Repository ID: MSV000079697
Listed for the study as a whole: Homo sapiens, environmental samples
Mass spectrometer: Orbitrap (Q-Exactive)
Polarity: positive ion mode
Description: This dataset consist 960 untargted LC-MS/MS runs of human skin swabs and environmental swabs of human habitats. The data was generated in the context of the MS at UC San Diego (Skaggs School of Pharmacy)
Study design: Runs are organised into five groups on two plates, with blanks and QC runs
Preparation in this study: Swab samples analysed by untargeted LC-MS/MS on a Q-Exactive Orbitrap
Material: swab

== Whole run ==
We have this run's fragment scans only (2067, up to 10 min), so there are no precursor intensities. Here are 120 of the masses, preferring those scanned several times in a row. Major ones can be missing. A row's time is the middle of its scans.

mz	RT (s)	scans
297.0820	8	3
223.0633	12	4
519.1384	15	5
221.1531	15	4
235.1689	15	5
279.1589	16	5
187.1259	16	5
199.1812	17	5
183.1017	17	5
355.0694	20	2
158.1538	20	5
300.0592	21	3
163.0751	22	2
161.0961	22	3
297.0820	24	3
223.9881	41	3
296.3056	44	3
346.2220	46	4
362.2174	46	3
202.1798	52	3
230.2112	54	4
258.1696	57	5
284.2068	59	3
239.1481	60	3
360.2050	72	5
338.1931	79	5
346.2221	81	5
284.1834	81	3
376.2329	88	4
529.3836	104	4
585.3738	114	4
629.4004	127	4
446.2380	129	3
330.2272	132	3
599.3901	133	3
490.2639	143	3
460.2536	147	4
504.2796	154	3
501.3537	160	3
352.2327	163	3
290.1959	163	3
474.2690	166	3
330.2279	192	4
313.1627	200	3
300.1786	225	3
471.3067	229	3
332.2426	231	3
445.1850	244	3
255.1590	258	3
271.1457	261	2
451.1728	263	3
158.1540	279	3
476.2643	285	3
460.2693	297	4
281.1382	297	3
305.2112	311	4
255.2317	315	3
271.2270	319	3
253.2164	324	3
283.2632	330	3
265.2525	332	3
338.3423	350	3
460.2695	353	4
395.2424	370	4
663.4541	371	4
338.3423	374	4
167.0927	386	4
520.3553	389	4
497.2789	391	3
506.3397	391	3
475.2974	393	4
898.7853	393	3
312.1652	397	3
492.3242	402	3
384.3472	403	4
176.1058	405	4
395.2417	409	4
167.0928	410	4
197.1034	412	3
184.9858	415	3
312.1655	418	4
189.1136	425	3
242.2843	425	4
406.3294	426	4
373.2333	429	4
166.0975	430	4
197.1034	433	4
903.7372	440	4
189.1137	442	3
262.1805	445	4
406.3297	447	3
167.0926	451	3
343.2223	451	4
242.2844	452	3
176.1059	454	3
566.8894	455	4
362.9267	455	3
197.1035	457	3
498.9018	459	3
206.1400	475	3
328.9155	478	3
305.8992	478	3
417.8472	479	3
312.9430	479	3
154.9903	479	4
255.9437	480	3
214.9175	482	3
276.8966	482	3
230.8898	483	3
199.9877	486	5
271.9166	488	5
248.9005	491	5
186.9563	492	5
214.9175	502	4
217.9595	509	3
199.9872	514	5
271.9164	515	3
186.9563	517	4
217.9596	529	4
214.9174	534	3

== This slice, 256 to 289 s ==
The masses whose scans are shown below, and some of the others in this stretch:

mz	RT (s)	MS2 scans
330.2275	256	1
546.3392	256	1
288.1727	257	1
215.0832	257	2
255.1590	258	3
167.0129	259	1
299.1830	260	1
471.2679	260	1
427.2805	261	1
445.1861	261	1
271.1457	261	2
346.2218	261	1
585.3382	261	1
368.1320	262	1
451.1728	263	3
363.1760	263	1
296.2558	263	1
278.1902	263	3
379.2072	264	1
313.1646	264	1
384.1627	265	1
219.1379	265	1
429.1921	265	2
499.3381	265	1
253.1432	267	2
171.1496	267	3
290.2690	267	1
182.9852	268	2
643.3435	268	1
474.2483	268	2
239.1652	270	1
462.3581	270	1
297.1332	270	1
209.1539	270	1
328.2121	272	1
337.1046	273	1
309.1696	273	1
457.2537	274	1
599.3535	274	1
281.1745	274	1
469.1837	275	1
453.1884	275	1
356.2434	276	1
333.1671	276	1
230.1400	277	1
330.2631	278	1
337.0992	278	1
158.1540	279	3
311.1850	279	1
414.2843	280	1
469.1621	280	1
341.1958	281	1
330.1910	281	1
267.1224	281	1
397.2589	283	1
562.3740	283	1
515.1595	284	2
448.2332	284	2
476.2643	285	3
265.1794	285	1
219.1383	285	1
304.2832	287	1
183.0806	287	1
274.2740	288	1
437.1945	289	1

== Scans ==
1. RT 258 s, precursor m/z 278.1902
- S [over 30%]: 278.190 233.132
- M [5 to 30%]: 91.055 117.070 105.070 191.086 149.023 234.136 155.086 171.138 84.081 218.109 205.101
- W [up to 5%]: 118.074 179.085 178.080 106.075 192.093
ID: Composition C20H24N+; not identified further. Likely class: Dibenzocycloheptenes.
Peaks: 278.190 C20H24N+ precursor; 233.132 C18H17+; 218.109 C17H14+•; 205.101 C16H13+; 191.086 C15H11+; 179.085 C14H11+; 155.086 C12H11+; 117.070 C9H9+; 105.070 C8H9+; 91.055 C7H7+; 84.081 C5H10N+

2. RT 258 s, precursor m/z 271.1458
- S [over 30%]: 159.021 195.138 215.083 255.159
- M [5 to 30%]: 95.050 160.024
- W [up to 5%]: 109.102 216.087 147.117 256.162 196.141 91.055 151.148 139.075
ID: Likely formula C14H23O3P ([M+H]+, ion C14H24O3P+). Likely class: Benzene and substituted derivatives.
Possible structures for C14H23O3P [M+H]+ (probability): bis(2-methylpropyl) phenyl phosphite, CC(C)COP(OCC(C)C)Oc1ccccc1, p=0.05; dibutyl phenyl phosphite, CCCCOP(OCCCC)Oc1ccccc1, p=0.05; not listed, p=0.90
Peaks: 215.083 C10H16O3P+; 159.021 C6H8O3P+

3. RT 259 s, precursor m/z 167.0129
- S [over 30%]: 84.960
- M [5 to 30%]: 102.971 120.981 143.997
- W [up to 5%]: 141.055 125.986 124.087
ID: Reads as inorganic or metal-containing ion.

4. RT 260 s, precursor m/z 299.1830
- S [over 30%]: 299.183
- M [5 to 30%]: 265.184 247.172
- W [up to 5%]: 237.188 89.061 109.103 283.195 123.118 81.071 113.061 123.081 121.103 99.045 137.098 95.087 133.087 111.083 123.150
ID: Composition C14H28NaO5+; not identified further. This ion alone may not settle the call.

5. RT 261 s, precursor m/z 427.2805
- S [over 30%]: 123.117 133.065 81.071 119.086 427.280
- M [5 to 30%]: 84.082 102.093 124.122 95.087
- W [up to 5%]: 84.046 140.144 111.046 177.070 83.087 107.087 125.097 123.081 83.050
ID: Tentative formulas, best first: C22H39N2O6+, score 0.43. Fragments with one fitting formula: 119.086 C9H11+, 81.071 C6H9+.

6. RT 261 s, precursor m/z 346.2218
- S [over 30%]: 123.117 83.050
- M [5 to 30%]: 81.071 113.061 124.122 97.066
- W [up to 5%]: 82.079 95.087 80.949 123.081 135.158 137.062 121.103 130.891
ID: Ion formula probably C17H32NO6+.
Peaks: 97.066 C6H9O+; 95.087 C7H11+; 83.050 C5H7O+

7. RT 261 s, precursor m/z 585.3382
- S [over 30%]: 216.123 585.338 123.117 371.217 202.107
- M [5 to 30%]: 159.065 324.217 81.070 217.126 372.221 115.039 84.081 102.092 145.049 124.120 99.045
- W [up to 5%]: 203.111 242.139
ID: Ion formula probably C29H49N2O10+.
Peaks: 585.338 C29H49N2O10+ precursor; 371.217 C18H31N2O6+; 324.217 C18H30NO4+; 242.139 C12H20NO4+; 216.123 C10H18NO4+; 202.107 C9H16NO4+; 159.065 C7H11O4+; 145.049 C6H9O4+; 115.039 C5H7O3+; 102.092 C5H12NO+; 99.045 C5H7O2+; 84.081 C5H10N+; 81.070 C6H9+

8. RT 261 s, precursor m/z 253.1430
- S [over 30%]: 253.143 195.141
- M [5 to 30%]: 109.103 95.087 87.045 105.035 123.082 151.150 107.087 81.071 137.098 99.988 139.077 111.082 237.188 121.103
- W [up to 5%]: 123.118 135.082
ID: Ion formula probably C14H21O4+. A better scan would help confirm this. Much of the strong signal is not assigned to this ion.

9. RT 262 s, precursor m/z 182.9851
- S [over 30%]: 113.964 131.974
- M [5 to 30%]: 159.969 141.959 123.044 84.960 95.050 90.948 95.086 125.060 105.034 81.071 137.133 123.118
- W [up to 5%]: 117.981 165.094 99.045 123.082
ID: Reads as inorganic or metal-containing ion.

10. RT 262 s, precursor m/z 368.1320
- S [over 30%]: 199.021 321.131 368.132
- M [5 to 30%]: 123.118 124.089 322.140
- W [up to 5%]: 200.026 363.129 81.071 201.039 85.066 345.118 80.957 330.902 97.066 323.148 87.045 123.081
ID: Tentative formulas, best first: C21H22NO3S+, score 0.64; C15H23NNaO8+, score 0.22. If right, neutral C21H21NO3S, [M+H]+.

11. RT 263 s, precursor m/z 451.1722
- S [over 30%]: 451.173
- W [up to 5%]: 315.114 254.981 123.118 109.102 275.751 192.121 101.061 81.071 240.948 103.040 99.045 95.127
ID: Ion formula probably C24H28NaO7+. A better scan would help confirm this.
Peaks: 451.173 C24H28NaO7+ precursor; 109.102 C8H13+; 103.040 C4H7O3+; 99.045 C5H7O2+; 81.071 C6H9+

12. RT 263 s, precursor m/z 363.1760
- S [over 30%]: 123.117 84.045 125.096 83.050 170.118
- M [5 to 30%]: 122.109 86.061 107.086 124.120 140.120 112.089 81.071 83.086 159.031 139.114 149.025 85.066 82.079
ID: Tentative formulas, best first: C15H27N2O8+, score 0.26. Fragments with one fitting formula: 107.086 C8H11+, 86.061 C4H8NO+, 84.045 C4H6NO+, 83.086 C6H11+, 83.050 C5H7O+, 81.071 C6H9+. Possible markers: 84.045 (glutamate or glutamine fragment).

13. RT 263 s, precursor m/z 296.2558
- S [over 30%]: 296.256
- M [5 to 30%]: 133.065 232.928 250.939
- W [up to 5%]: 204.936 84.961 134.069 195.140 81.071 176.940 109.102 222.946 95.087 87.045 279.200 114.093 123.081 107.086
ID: Ion formula probably C16H35NNaO2+. This ion alone may not settle the call.

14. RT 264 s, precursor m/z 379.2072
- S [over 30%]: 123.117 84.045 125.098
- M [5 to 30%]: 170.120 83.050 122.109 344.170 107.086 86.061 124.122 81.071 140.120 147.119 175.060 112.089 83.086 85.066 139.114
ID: Ion formula probably C16H31N2O8+.
Peaks: 344.170 C16H26NO7+; 175.060 C7H11O5+; 107.086 C8H11+; 84.045 C4H6NO+; 83.086 C6H11+; 83.050 C5H7O+; 81.071 C6H9+

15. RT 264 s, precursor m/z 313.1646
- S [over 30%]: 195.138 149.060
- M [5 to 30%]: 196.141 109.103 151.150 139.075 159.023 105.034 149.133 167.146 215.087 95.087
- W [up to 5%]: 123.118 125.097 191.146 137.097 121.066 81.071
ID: Likely formula C16H24O6 ([M+H]+, ion C16H25O6+).
Peaks: 195.138 C12H19O2+; 149.133 C11H17+; 149.060 C9H9O2+; 139.075 C8H11O2+; 137.097 C9H13O+; 125.097 C8H13O+; 105.034 C7H5O+

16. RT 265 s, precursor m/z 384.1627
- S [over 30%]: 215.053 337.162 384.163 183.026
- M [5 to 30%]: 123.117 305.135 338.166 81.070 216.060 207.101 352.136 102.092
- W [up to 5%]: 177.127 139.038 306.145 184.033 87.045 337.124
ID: Likely formula C16H27NO8 ([M+Na]+, ion C16H27NNaO8+).
Peaks: 384.163 C16H27NNaO8+ precursor; 352.136 C15H23NNaO7+; 305.135 C15H22NaO5+; 215.053 C7H12NaO6+; 207.101 C12H15O3+; 183.026 C6H8NaO5+; 177.127 C12H17O+; 102.092 C5H12NO+; 81.070 C6H9+

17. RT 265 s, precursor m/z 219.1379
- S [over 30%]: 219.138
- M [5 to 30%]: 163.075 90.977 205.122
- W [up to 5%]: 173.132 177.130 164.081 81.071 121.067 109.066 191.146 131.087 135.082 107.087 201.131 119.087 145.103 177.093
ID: Composition C14H19O2+; not identified further. A better scan would help confirm this.
Peaks: 219.138 C14H19O2+ precursor; 205.122 C13H17O2+; 173.132 C13H17+; 163.075 C10H11O2+; 81.071 C6H9+

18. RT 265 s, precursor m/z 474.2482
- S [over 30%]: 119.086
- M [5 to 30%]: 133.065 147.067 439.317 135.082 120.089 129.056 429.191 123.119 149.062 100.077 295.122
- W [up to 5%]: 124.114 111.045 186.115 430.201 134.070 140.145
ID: Mass differences fit C2H7N to 429.191. Fragments with one fitting formula: 119.086 C9H11+.

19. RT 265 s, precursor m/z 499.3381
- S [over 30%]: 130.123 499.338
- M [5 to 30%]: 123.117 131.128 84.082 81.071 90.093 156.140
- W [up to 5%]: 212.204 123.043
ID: Tentative formulas, best first: C26H47N2O7+, score 0.14.

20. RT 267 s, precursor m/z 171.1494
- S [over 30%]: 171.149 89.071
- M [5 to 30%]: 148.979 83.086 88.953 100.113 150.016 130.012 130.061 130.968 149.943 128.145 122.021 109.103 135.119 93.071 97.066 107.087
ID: Likely formula C9H18N2O ([M+H]+, ion C9H19N2O+).

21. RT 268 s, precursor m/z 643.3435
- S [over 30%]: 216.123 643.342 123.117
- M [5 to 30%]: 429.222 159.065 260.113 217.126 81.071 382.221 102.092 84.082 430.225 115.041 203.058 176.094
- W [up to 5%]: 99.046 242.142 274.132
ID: Fragments with one fitting formula: 102.092 C5H12NO+.

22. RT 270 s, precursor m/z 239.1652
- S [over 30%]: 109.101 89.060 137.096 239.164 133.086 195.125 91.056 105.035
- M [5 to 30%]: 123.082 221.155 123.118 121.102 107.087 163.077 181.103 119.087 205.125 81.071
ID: Composition C14H23O3+; not identified further.
Peaks: 239.164 C14H23O3+ precursor; 221.155 C14H21O2+; 137.096 C9H13O+; 121.102 C9H13+; 119.087 C9H11+; 109.101 C8H13+

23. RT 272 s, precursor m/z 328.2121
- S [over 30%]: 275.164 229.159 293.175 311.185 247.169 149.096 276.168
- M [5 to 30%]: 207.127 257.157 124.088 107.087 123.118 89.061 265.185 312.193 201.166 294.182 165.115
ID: Likely formula C17H26O5 ([M+NH4]+, ion C17H30NO5+).
Peaks: 312.193 C17H28O5+•; 311.185 C17H27O5+; 293.175 C17H25O4+; 275.164 C17H23O3+; 247.169 C16H23O2+; 229.159 C16H21O+; 165.115 C10H15NO+•; 149.096 C10H13O+

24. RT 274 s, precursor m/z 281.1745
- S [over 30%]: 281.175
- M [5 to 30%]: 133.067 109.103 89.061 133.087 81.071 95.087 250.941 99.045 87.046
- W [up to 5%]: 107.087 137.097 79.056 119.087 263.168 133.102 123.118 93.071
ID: Ion formula probably C16H25O4+.

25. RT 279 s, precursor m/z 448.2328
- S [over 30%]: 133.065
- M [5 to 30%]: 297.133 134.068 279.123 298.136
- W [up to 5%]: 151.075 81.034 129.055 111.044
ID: Likely formula C24H30O7 ([M+NH4]+, ion C24H34NO7+). Likely class: Benzene and substituted derivatives.
Peaks: 297.133 C15H21O6+; 279.123 C15H19O5+; 151.075 C9H11O2+; 133.065 C9H9O+; 81.034 C5H5O+

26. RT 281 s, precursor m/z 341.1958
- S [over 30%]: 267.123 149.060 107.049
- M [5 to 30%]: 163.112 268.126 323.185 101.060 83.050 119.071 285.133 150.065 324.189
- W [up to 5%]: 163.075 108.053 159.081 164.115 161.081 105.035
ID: Composition C18H29O6+; not identified further. Likely class: Benzene and substituted derivatives.
Peaks: 323.185 C18H27O5+; 285.133 C14H21O6+; 267.123 C14H19O5+; 163.112 C11H15O+; 163.075 C10H11O2+; 149.060 C9H9O2+; 119.071 C5H11O3+; 107.049 C7H7O+; 101.060 C5H9O2+; 83.050 C5H7O+

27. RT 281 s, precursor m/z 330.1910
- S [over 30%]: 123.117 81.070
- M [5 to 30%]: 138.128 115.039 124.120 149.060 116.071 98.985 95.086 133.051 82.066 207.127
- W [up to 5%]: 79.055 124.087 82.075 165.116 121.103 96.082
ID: Likely formula C16H27NO6 ([M+H]+, ion C16H28NO6+). Likely class: Fatty Acyls.
Peaks: 149.060 C9H9O2+; 138.128 C9H16N+; 116.071 C5H10NO2+; 115.039 C5H7O3+; 95.086 C7H11+; 82.066 C5H8N+; 81.070 C6H9+; 79.055 C6H7+

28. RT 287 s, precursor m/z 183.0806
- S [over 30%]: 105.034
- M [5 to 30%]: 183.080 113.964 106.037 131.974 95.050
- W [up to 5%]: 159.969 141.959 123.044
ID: C13H10O, seen as [M+H]+; assigned to Benzophenone, O=C(c1ccccc1)c1ccccc1. Likely class: Benzene and substituted derivatives.
Possible structures for C13H10O [M+H]+ (probability): Benzophenone, O=C(c1ccccc1)c1ccccc1, p=0.96; not listed, p=0.04
Peaks: 183.080 C13H11O+ precursor; 105.034 C7H5O+ benzoyl; 95.050 C6H7O+

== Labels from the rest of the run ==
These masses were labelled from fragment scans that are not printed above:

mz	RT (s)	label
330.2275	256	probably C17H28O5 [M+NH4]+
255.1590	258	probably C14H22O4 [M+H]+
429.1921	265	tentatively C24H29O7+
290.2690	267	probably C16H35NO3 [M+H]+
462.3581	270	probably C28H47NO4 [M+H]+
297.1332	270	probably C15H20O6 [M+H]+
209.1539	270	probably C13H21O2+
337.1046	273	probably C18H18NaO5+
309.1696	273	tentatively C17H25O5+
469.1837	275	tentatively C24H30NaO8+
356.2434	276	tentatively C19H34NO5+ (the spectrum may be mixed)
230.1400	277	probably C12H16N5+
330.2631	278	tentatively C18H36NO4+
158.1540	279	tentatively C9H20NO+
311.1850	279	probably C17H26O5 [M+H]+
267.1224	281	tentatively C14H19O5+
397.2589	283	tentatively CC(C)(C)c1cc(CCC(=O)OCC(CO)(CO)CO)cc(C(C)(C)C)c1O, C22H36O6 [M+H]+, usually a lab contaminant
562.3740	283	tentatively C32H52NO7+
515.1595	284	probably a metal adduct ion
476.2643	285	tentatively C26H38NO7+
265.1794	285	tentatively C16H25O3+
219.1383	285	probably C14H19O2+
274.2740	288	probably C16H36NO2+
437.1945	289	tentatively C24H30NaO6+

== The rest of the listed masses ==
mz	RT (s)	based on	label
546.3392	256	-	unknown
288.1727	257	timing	probably [M+NH4]+ of the molecule that gives 271.1457 (C14H23O3P)
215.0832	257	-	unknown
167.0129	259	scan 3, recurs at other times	probably an inorganic or metal-containing ion (perhaps background, or a peak's tail)
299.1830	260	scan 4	probably C14H28NaO5+
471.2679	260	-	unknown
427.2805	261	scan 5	unknown
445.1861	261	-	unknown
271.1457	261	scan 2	probably C14H23O3P [M+H]+
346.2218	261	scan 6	tentatively C17H32NO6+
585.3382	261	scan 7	tentatively C29H49N2O10+
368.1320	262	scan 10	unknown
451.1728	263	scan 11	tentatively C24H28NaO7+
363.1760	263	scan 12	unknown
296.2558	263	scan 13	tentatively C16H35NNaO2+
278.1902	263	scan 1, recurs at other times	C20H24N+ (perhaps background, or a peak's tail)
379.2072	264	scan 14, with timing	probably [M+NH4]+ of the molecule that gives 384.1627 (C16H27NO8)
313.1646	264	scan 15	probably C16H24O6 [M+H]+
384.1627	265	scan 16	probably C16H27NO8 [M+Na]+
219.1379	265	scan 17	probably C14H19O2+
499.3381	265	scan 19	unknown
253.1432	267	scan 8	tentatively C14H21O4+ (the spectrum may be mixed)
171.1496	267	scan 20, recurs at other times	probably C9H18N2O [M+H]+ (perhaps background, or a peak's tail)
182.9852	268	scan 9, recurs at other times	probably an inorganic or metal-containing ion (perhaps background, or a peak's tail)
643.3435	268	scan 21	unknown
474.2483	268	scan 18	unknown
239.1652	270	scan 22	C14H23O3+
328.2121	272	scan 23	probably C17H26O5 [M+NH4]+
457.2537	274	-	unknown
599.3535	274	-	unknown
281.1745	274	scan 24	tentatively C16H25O4+
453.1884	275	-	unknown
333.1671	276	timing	probably [M+Na]+ of the molecule that gives 328.2121 (C17H26O5)
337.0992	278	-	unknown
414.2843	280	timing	probably [M+NH4]+ of the molecule that gives 397.2589 (C22H36O6), usually a lab contaminant
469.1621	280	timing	probably [M+K]+ of the molecule that gives 448.2332 (C24H30O7)
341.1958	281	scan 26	C18H29O6+
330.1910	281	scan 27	probably C16H27NO6 [M+H]+
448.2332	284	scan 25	probably C24H30O7 [M+NH4]+
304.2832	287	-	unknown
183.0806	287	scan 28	Benzophenone, C13H10O [M+H]+, usually a lab contaminant

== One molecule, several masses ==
- At 261 s, 2 masses probably come from one molecule, C14H23O3P: 271.1457 [M+H]+ and 288.1727 [M+NH4]+.
- At 265 s, 2 masses probably come from one molecule, C16H27NO8: 384.1627 [M+Na]+ and 379.2072 [M+NH4]+.
- At 272 s, 2 masses probably come from one molecule, C17H26O5: 328.2121 [M+NH4]+ and 333.1671 [M+Na]+.
- At 283 s, 2 masses probably come from one molecule, tentatively CC(C)(C)c1cc(CCC(=O)OCC(CO)(CO)CO)cc(C(C)(C)C)c1O (C22H36O6), usually a lab contaminant: 397.2589 [M+H]+ and 414.2843 [M+NH4]+.
- At 284 s, 2 masses probably come from one molecule, C24H30O7: 448.2332 [M+NH4]+ and 469.1621 [M+K]+.